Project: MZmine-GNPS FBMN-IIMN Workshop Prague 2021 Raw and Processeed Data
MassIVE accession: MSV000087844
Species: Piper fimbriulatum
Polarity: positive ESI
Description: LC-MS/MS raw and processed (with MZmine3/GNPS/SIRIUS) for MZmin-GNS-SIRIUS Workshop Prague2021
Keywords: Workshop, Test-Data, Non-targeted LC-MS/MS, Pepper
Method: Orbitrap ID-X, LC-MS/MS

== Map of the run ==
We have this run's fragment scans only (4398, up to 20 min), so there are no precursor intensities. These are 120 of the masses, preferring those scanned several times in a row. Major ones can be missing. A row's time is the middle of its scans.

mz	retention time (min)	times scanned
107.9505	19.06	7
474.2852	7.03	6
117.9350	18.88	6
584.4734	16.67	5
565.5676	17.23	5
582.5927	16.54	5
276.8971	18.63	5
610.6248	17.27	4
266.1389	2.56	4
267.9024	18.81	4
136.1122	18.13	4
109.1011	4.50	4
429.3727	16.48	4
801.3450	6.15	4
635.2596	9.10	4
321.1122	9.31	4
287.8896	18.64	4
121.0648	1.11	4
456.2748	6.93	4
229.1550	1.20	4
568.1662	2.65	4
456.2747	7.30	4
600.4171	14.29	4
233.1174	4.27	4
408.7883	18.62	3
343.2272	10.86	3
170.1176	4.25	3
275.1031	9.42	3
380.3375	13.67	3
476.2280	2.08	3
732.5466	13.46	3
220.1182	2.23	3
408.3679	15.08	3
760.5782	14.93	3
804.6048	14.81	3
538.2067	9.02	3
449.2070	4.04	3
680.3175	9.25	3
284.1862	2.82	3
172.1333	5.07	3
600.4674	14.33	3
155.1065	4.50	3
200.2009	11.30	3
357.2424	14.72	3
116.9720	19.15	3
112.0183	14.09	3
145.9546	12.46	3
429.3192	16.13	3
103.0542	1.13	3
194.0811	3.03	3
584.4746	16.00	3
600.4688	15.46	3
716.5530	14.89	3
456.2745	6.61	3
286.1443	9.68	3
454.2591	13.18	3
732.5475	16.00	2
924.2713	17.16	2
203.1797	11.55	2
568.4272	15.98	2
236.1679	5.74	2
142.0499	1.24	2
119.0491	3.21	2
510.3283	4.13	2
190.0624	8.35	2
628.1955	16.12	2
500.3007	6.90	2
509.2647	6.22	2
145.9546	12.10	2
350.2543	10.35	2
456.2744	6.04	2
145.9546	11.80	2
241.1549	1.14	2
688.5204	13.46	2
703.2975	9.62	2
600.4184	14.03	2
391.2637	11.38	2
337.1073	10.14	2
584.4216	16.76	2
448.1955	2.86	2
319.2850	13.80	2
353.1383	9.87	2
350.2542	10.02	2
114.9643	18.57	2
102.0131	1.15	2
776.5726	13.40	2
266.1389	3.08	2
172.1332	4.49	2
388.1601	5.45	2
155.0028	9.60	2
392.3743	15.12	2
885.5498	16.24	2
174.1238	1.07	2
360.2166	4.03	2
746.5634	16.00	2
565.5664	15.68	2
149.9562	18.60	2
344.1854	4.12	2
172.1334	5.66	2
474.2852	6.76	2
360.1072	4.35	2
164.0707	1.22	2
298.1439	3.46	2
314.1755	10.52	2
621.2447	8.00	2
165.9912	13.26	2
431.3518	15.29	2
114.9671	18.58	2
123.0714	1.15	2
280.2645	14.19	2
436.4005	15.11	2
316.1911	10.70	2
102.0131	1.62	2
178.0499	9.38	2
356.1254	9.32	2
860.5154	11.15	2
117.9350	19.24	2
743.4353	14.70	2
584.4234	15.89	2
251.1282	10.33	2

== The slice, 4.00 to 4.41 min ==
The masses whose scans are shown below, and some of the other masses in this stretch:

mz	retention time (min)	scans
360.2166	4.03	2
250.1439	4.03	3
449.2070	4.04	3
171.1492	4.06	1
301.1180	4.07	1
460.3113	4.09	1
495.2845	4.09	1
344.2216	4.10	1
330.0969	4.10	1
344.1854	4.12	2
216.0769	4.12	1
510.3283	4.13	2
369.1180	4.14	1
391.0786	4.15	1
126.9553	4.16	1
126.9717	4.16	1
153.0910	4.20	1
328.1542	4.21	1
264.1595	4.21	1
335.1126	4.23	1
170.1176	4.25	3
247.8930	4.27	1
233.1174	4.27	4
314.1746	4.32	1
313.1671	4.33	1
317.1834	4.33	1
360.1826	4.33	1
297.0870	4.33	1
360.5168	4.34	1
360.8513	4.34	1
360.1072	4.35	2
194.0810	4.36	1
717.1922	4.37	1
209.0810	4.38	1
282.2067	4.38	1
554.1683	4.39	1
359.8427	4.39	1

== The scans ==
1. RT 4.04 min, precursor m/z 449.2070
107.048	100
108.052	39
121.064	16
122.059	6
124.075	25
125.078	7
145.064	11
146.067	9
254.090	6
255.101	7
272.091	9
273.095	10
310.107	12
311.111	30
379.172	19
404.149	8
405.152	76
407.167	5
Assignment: Best ion formula, uncertain: C26H29N2O5+. A better scan would help confirm this. Estimated probability 0.80.
Annotated peaks:
  404.149 C24H22NO5+ (loss of C2H7N)
  310.107 C18H16NO4+ (loss of C8H13NO)
  272.091 C15H14NO4+ (loss of C11H15NO)
  255.101 C16H15O3+ (loss of C10H14N2O2)
  145.064 C10H9O+
  124.075 C7H10NO+
  122.059 C7H8NO+
  121.064 C8H9O+
  107.048 C7H7O+

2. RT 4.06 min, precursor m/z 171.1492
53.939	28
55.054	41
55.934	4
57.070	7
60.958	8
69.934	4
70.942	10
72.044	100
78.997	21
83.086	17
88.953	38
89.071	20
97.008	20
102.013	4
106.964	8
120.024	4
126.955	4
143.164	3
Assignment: Likely formula C9H18N2O ([M+H]+, ion C9H19N2O+). Estimated probability 0.91.
Candidates for C9H18N2O [M+H]+, with the chance of each:
  3-Cyclohexyl-1,1-dimethylurea, CN(C)C(=O)NC1CCCCC1 (0.32)
  none of these (0.68)
Annotated peaks:
  89.071 C3H9N2O+ (loss of C6H10)
  83.086 C6H11+ (loss of C3H8N2O)
  72.044 C3H6NO+ (loss of C6H13N)
  57.070 C4H9+ (loss of C5H10N2O)
  55.054 C4H7+ (loss of C5H12N2O)

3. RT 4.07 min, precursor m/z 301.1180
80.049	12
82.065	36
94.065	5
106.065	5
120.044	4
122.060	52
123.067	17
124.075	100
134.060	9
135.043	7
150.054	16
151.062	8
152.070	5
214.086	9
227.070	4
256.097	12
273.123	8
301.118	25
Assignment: Likely formula C16H16N2O4 ([M+H]+, ion C16H17N2O4+). Estimated probability 0.90.
Annotated peaks:
  301.118 C16H17N2O4+ precursor
  273.123 C15H17N2O3+ (loss of CO)
  256.097 C15H14NO3+ (loss of CH3NO)
  214.086 C13H12NO2+ (loss of C3H5NO2)
  152.070 C8H10NO2+ (loss of C8H7NO2)
  150.054 C8H8NO2+ (loss of C8H9NO2)
  135.043 C8H7O2+ (loss of C8H10N2O2)
  134.060 C8H8NO+ (loss of C8H9NO3)
  124.075 C7H10NO+ (loss of C9H7NO3)
  123.067 C7H9NO+•
  122.060 C7H8NO+ (loss of C9H9NO3)
  120.044 C7H6NO+ (loss of C9H11NO3)
  106.065 C7H8N+ (loss of C9H9NO4)
  94.065 C6H8N+
  82.065 C5H8N+
  80.049 C5H6N+

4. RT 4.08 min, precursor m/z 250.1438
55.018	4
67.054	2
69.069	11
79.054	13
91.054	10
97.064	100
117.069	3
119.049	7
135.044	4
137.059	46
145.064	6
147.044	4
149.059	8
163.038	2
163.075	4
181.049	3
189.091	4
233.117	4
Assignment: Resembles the [M+H]+ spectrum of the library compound (CCCC=CC(=O)NCCc1ccc(O)cc1, m/z 234.1489); the precursor differs by +O. 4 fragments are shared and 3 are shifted. Likely C14H19NO3, observed as [M+H]+. The formula is firmer than the structure.
Annotated peaks:
  137.059 C8H9O2+ (loss of C6H11NO)
  119.049 C8H7O+ (loss of C6H13NO2)
  97.064 C6H9O+ (loss of C8H11NO2)
  91.054 C7H7+ (loss of C7H13NO3)
  69.069 C5H9+ (loss of C9H11NO3)
  55.018 C3H3O+ (loss of C11H17NO2)

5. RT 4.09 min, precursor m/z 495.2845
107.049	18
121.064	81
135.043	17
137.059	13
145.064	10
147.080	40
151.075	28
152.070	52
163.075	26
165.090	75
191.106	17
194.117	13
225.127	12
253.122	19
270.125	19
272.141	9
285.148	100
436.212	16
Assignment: Low-mass fragments fit 152.070 C8H10NO2+, 121.064 C8H9O+, 107.049 C7H7O+. Tentative formulas, best first: C29H39N2O5+, score 0.08. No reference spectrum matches.

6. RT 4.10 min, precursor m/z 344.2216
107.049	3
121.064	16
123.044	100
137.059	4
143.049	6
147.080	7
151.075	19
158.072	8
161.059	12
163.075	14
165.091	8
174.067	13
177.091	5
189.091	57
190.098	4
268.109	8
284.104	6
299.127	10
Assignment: Best ion formula, uncertain: C21H30NO3+. Estimated probability 0.57.
Annotated peaks:
  189.091 C12H13O2+ (loss of C9H17NO)
  177.091 C11H13O2+ (loss of C10H17NO)
  174.067 C11H10O2+•
  165.091 C10H13O2+ (loss of C11H17NO)
  163.075 C10H11O2+ (loss of C11H19NO)
  161.059 C10H9O2+ (loss of C11H21NO)
  151.075 C9H11O2+ (loss of C12H19NO)
  147.080 C10H11O+ (loss of C11H19NO2)
  143.049 C10H7O+
  123.044 C7H7O2+
  121.064 C8H9O+

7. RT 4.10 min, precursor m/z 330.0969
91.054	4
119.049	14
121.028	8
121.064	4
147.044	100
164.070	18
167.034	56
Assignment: Likely formula C17H15NO6 ([M+H]+, ion C17H16NO6+). Estimated probability 0.77.
Candidates for C17H15NO6 [M+H]+, with the chance of each:
  O=C(C=Cc1ccc(O)cc1)NC(C(=O)O)c1ccc(O)c(O)c1 (in silico) (0.18)
  none of these (0.82)
Annotated peaks:
  167.034 C8H7O4+ (loss of C9H9NO2)
  164.070 C9H10NO2+ (loss of C8H6O4)
  147.044 C9H7O2+ (loss of C8H9NO4)
  121.064 C8H9O+
  121.028 C7H5O2+
  119.049 C8H7O+

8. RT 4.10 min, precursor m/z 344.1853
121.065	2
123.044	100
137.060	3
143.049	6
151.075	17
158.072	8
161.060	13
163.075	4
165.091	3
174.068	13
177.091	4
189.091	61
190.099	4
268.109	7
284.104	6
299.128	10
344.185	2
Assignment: Ion formula C20H26NO4+; adduct and structure open. Estimated probability 1.00.
Annotated peaks:
  344.185 C20H26NO4+ precursor
  299.128 C18H19O4+ (loss of C2H7N)
  189.091 C12H13O2+ (loss of C8H13NO2)
  177.091 C11H13O2+ (loss of C9H13NO2)
  174.068 C11H10O2+•
  161.060 C10H9O2+ (loss of C10H17NO2)
  151.075 C9H11O2+ (loss of C11H15NO2)
  143.049 C10H7O+
  123.044 C7H7O2+

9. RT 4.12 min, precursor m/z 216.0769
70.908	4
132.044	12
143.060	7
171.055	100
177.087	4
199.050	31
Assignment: Likely formula C11H9N3O2 ([M+H]+, ion C11H10N3O2+). Estimated probability 0.77.
Annotated peaks:
  199.050 C11H7N2O2+ (loss of NH3)
  171.055 C10H7N2O+ (loss of CH3NO)
  143.060 C9H7N2+ (loss of C2H3NO2)
  132.044 C8H6NO+ (loss of C3H4N2O)

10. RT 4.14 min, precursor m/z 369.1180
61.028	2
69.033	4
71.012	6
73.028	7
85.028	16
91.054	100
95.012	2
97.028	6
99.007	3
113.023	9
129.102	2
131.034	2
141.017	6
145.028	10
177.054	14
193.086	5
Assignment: Ion formula C17H21O9+; adduct and structure open. Estimated probability 0.96.
Annotated peaks:
  193.086 C11H13O3+ (loss of C6H8O6)
  177.054 C10H9O3+ (loss of C7H12O6)
  145.028 C9H5O2+
  141.017 C6H5O4+
  113.023 C5H5O3+
  97.028 C5H5O2+
  91.054 C7H7+
  85.028 C4H5O2+
  73.028 C3H5O2+
  71.012 C3H3O2+
  69.033 C4H5O+

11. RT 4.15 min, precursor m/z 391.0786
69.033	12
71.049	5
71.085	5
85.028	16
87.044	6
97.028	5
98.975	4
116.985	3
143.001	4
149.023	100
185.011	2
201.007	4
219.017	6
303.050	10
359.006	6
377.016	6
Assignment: Low-mass fragments fit 97.028 C5H5O2+, 87.044 C4H7O2+, 85.028 C4H5O2+, 71.049 C4H7O+, 69.033 C4H5O+. Formula: undetermined. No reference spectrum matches.

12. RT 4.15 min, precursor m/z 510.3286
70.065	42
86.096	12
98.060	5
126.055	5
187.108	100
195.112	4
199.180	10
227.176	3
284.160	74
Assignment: Likely formula C25H43N5O6 ([M+H]+, ion C25H44N5O6+). Estimated probability 0.98.
Candidates for C25H43N5O6 [M+H]+, with the chance of each:
  CCC(C)C(N)C(=O)NC(C(=O)N1CCCC1C(=O)N1CCCC1C(=O)NC(C)C(=O)O)C(C)CC (in silico) (0.04)
  CC(C)CC(N)C(=O)NC(CC(C)C)C(=O)N1CCCC1C(=O)N1CCCC1C(=O)NC(C)C(=O)O (in silico) (0.04)
  CCC(C)C(NC(=O)C(N)CC(C)C)C(=O)N1CCCC1C(=O)N1CCCC1C(=O)NC(C)C(=O)O (in silico) (0.04)
  none of these (0.88)
Annotated peaks:
  284.160 C13H22N3O4+
  199.180 C11H23N2O+
  195.112 C10H15N2O2+
  187.108 C8H15N2O3+
  126.055 C6H8NO2+
  98.060 C5H8NO+
  86.096 C5H12N+
  70.065 C4H8N+

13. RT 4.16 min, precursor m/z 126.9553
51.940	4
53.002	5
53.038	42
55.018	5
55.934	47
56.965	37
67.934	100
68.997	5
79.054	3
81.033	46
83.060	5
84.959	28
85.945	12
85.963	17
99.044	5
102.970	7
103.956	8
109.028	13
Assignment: Formula: undetermined. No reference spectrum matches.

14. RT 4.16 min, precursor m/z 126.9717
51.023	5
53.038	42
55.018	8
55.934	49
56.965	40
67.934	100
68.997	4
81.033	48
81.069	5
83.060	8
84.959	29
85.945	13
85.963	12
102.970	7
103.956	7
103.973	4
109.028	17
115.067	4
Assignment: Likely iron adduct ion: FeC3H5NO+. Estimated probability 0.97.

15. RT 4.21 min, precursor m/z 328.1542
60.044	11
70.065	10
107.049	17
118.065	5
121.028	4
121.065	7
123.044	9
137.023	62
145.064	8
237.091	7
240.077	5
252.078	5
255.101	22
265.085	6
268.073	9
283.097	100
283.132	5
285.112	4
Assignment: Ion formula C19H22NO4+; adduct and structure open. Estimated probability 0.99.
Annotated peaks:
  285.112 C17H17O4+ (loss of C2H5N)
  283.132 C18H19O3+ (loss of CH3NO)
  283.097 C17H15O4+ (loss of C2H7N)
  265.085 C17H13O3+
  255.101 C16H15O3+ (loss of C3H7NO)
  237.091 C16H13O2+ (loss of C3H9NO2)
  145.064 C10H9O+ (loss of C9H13NO3)
  137.023 C7H5O3+ (loss of C12H17NO)
  123.044 C7H7O2+
  121.065 C8H9O+
  121.028 C7H5O2+
  118.065 C8H8N+
  107.049 C7H7O+
  70.065 C4H8N+
  60.044 C2H6NO+

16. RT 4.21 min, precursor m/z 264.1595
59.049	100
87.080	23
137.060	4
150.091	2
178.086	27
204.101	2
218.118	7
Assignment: Ion formula C15H22NO3+; adduct and structure open. Estimated probability 1.00.
Annotated peaks:
  218.118 C13H16NO2+ (loss of C2H6O)
  178.086 C10H12NO2+ (loss of C5H10O)
  87.080 C5H11O+ (loss of C10H11NO2)
  59.049 C3H7O+

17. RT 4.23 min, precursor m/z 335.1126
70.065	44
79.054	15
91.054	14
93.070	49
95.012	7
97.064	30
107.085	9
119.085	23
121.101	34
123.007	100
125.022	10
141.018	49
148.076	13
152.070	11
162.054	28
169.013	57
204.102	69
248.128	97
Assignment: Low-mass fragments fit 152.070 C8H10NO2+, 141.018 C6H5O4+, 121.101 C9H13+, 119.085 C9H11+, 107.085 C8H11+, 97.064 C6H9O+, 95.012 C5H3O2+, 93.070 C7H9+, 91.054 C7H7+, 79.054 C6H7+, 70.065 C4H8N+. Possible markers: 70.065 (proline immonium). Formula: undetermined. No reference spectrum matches.

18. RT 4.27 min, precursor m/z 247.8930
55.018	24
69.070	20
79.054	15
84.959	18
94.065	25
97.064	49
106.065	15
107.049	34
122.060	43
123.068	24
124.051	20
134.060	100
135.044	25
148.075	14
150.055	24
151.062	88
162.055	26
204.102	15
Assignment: Formula: undetermined. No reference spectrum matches.

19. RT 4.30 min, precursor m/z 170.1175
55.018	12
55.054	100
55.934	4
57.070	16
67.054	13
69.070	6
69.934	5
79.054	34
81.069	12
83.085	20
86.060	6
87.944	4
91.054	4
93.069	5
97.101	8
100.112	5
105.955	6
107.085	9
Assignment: Ion formula C9H16NO2+; adduct and structure open. Estimated probability 0.99.
Annotated peaks:
  107.085 C8H11+ (loss of CH5NO2)
  100.112 C6H14N+ (loss of C3H2O2)
  97.101 C7H13+ (loss of C2H3NO2)
  93.069 C7H9+ (loss of C2H7NO2)
  86.060 C4H8NO+ (loss of C5H8O)
  83.085 C6H11+ (loss of C3H5NO2)
  81.069 C6H9+ (loss of C3H7NO2)
  79.054 C6H7+ (loss of C3H9NO2)
  69.070 C5H9+ (loss of C4H7NO2)
  67.054 C5H7+ (loss of C4H9NO2)
  57.070 C4H9+ (loss of C5H7NO2)
  55.054 C4H7+ (loss of C5H9NO2)
  55.018 C3H3O+ (loss of C6H13NO)

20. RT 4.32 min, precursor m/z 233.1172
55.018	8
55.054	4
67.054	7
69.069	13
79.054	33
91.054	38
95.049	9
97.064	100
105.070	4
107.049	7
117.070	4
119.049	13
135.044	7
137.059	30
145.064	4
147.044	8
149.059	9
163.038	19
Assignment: Ion formula C14H17O3+; adduct and structure open. Estimated probability 1.00.
Annotated peaks:
  163.038 C9H7O3+ (loss of C5H10)
  149.059 C9H9O2+ (loss of C5H8O)
  147.044 C9H7O2+ (loss of C5H10O)
  145.064 C10H9O+ (loss of C4H8O2)
  137.059 C8H9O2+ (loss of C6H8O)
  135.044 C8H7O2+ (loss of C6H10O)
  119.049 C8H7O+ (loss of C6H10O2)
  117.070 C9H9+ (loss of C5H8O3)
  107.049 C7H7O+ (loss of C7H10O2)
  105.070 C8H9+ (loss of C6H8O3)
  97.064 C6H9O+ (loss of C8H8O2)
  95.049 C6H7O+ (loss of C8H10O2)
  91.054 C7H7+ (loss of C7H10O3)
  79.054 C6H7+ (loss of C8H10O3)
  69.069 C5H9+ (loss of C9H8O3)
  67.054 C5H7+ (loss of C9H10O3)
  55.018 C3H3O+ (loss of C11H14O2)

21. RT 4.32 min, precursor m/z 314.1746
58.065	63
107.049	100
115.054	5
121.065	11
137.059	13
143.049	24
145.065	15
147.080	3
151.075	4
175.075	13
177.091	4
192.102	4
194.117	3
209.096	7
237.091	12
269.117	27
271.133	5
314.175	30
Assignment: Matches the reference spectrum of Lotusine. Formula C19H24NO3, ion [M]+, structure COc1cc2c(cc1O)CC[N+](C)(C)C2Cc1ccc(O)cc1. The spectrum does not separate it from Magnocurarine (COc1cc2c(cc1O)C(Cc1ccc(O)cc1)[N+](C)(C)CC2). (Organoheterocyclic compounds / Isoquinolines and derivatives).
Annotated peaks:
  314.175 C19H24NO3+ precursor
  271.133 C17H19O3+ (loss of C2H5N)
  269.117 C17H17O3+ (loss of C2H7N)
  237.091 C16H13O2+
  209.096 C15H13O+ (loss of C4H11NO2)
  177.091 C11H13O2+ (loss of C8H11NO)
  175.075 C11H11O2+ (loss of C8H13NO)
  151.075 C9H11O2+ (loss of C10H13NO)
  147.080 C10H11O+ (loss of C9H13NO2)
  145.065 C10H9O+ (loss of C9H15NO2)
  143.049 C10H7O+ (loss of C9H17NO2)
  137.059 C8H9O2+ (loss of C11H15NO)
  121.065 C8H9O+ (loss of C11H15NO2)
  107.049 C7H7O+
  58.065 C3H8N+

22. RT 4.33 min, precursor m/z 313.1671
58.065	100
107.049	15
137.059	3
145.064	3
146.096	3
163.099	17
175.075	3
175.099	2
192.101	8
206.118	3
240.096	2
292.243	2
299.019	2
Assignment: Low-mass fragments fit 107.049 C7H7O+, 58.065 C3H8N+. Tentative formulas, best first: C15H26N2O3P+, score 0.40. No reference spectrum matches.

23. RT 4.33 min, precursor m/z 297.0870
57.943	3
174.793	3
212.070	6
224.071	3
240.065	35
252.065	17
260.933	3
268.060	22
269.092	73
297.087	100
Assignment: Likely formula C16H12N2O4 ([M+H]+, ion C16H13N2O4+). Estimated probability 0.71.
Annotated peaks:
  297.087 C16H13N2O4+ precursor
  269.092 C15H13N2O3+ (loss of CO)
  268.060 C15H10NO4+ (loss of CH3N)
  252.065 C15H10NO3+ (loss of CH3NO)
  240.065 C14H10NO3+ (loss of C2H3NO)
  212.070 C13H10NO2+ (loss of C3H3NO2)

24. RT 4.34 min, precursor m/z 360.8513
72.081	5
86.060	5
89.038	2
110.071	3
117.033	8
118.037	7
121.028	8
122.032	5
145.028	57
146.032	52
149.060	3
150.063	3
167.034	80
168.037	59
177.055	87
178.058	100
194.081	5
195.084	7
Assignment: Low-mass fragments fit 86.060 C4H8NO+, 72.081 C4H10N+. Formula: undetermined. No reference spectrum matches.

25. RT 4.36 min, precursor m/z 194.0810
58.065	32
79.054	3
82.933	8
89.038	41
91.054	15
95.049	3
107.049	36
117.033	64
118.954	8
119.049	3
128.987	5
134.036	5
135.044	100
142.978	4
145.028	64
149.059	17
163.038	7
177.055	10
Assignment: Ion formula C10H12NO3+; adduct and structure open. Estimated probability 0.99.
Candidates for C10H11NO3 [M+H]+, with the chance of each:
  3-(3,4-dihydroxyphenyl)-N-methylprop-2-enamide, CNC(=O)C=Cc1ccc(O)c(O)c1 (0.12)
  none of these (0.88)
Annotated peaks:
  177.055 C10H9O3+ (loss of NH3)
  163.038 C9H7O3+ (loss of CH5N)
  149.059 C9H9O2+ (loss of CH3NO)
  145.028 C9H5O2+
  135.044 C8H7O2+ (loss of C2H5NO)
  117.033 C8H5O+ (loss of C2H7NO2)
  107.049 C7H7O+ (loss of C3H5NO2)
  91.054 C7H7+ (loss of C3H5NO3)
  89.038 C7H5+ (loss of C3H7NO3)
  58.065 C3H8N+ (loss of C7H4O3)

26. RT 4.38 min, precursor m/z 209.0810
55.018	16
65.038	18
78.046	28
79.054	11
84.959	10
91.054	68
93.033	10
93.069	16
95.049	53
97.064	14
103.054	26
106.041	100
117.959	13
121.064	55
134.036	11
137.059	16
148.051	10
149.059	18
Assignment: Ion formula C11H13O4+; adduct and structure open. Estimated probability 1.00.
Annotated peaks:
  149.059 C9H9O2+ (loss of C2H4O2)
  148.051 C9H8O2+•
  137.059 C8H9O2+ (loss of C3H4O2)
  134.036 C8H6O2+•
  121.064 C8H9O+ (loss of C3H4O3)
  106.041 C7H6O+•
  103.054 C8H7+ (loss of C3H6O4)
  97.064 C6H9O+ (loss of C5H4O3)
  95.049 C6H7O+ (loss of C5H6O3)
  93.069 C7H9+ (loss of C4H4O4)
  93.033 C6H5O+ (loss of C5H8O3)
  91.054 C7H7+ (loss of C4H6O4)
  79.054 C6H7+ (loss of C5H6O4)
  78.046 C6H6+•
  65.038 C5H5+ (loss of C6H8O4)
  55.018 C3H3O+ (loss of C8H10O3)

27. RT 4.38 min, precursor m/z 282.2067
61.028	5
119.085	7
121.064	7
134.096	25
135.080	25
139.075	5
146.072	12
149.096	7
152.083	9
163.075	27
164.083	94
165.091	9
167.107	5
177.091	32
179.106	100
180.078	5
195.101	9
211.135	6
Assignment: Likely formula C16H27NO3 ([M+H]+, ion C16H28NO3+). Estimated probability 0.79.
Candidates for C16H27NO3 [M+H]+, with the chance of each:
  1-[1-(4,5-dimethoxy-2-methylphenyl)ethylamino]pentan-2-ol, CCCC(O)CNC(C)c1cc(OC)c(OC)cc1C (0.15)
  COc1cc(C)c(C(C)NCC(C)CCO)cc1OC (0.09)
  COc1cc(C)c(C(C)NCC(O)C(C)C)cc1OC (0.07)
  COc1cc(C)c(CCOCCNC(C)C)cc1OC (0.06)
  1-[1-(4,5-dimethoxy-2-methylphenyl)ethylamino]pentan-3-ol, CCC(O)CCNC(C)c1cc(OC)c(OC)cc1C (0.05)
  none of these (0.58)
Annotated peaks:
  195.101 C11H15O3+ (loss of C5H13N)
  179.106 C11H15O2+ (loss of C5H13NO)
  167.107 C10H15O2+ (loss of C6H13NO)
  165.091 C10H13O2+ (loss of C6H15NO)
  164.083 C10H12O2+•
  149.096 C10H13O+ (loss of C6H15NO2)
  146.072 C10H10O+•
  139.075 C8H11O2+ (loss of C8H17NO)
  135.080 C9H11O+ (loss of C7H17NO2)
  134.096 C9H12N+ (loss of C7H16O3)
  121.064 C8H9O+ (loss of C8H19NO2)
  119.085 C9H11+ (loss of C7H17NO3)
  61.028 C2H5O2+

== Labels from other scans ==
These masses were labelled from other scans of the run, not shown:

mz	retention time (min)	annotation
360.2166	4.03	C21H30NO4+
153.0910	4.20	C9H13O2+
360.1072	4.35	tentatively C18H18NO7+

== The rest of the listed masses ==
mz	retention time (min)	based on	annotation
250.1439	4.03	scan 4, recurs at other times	probably C14H19NO3 [M+H]+ (perhaps background, or a peak's tail)
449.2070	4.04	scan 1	tentatively C26H29N2O5+
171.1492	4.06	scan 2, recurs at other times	probably C9H18N2O [M+H]+ (perhaps background, or a peak's tail)
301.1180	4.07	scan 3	probably C16H16N2O4 [M+H]+
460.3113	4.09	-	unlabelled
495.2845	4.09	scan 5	unlabelled
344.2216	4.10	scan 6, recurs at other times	tentatively C21H30NO3+ (perhaps background, or a peak's tail)
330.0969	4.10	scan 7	probably C17H15NO6 [M+H]+
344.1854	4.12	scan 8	C20H26NO4+
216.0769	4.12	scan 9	probably C11H9N3O2 [M+H]+
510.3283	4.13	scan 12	probably C25H43N5O6 [M+H]+
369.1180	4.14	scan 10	C17H21O9+
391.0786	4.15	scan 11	unlabelled
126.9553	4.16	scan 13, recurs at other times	unlabelled (perhaps background, or a peak's tail)
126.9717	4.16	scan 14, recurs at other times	probably an iron adduct ion (perhaps background, or a peak's tail)
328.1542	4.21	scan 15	C19H22NO4+
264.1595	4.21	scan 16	C15H22NO3+
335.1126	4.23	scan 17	unlabelled
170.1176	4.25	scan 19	C9H16NO2+
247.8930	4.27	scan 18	unlabelled
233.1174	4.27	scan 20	C14H17O3+
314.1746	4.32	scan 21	putatively Lotusine or an isomer, C19H24NO3 [M]+
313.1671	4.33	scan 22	unlabelled
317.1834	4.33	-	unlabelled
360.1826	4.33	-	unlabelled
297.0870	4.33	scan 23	probably C16H12N2O4 [M+H]+
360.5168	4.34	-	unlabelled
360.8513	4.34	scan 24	unlabelled
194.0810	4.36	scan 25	C10H12NO3+
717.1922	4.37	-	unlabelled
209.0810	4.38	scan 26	C11H13O4+
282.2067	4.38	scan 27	probably C16H27NO3 [M+H]+
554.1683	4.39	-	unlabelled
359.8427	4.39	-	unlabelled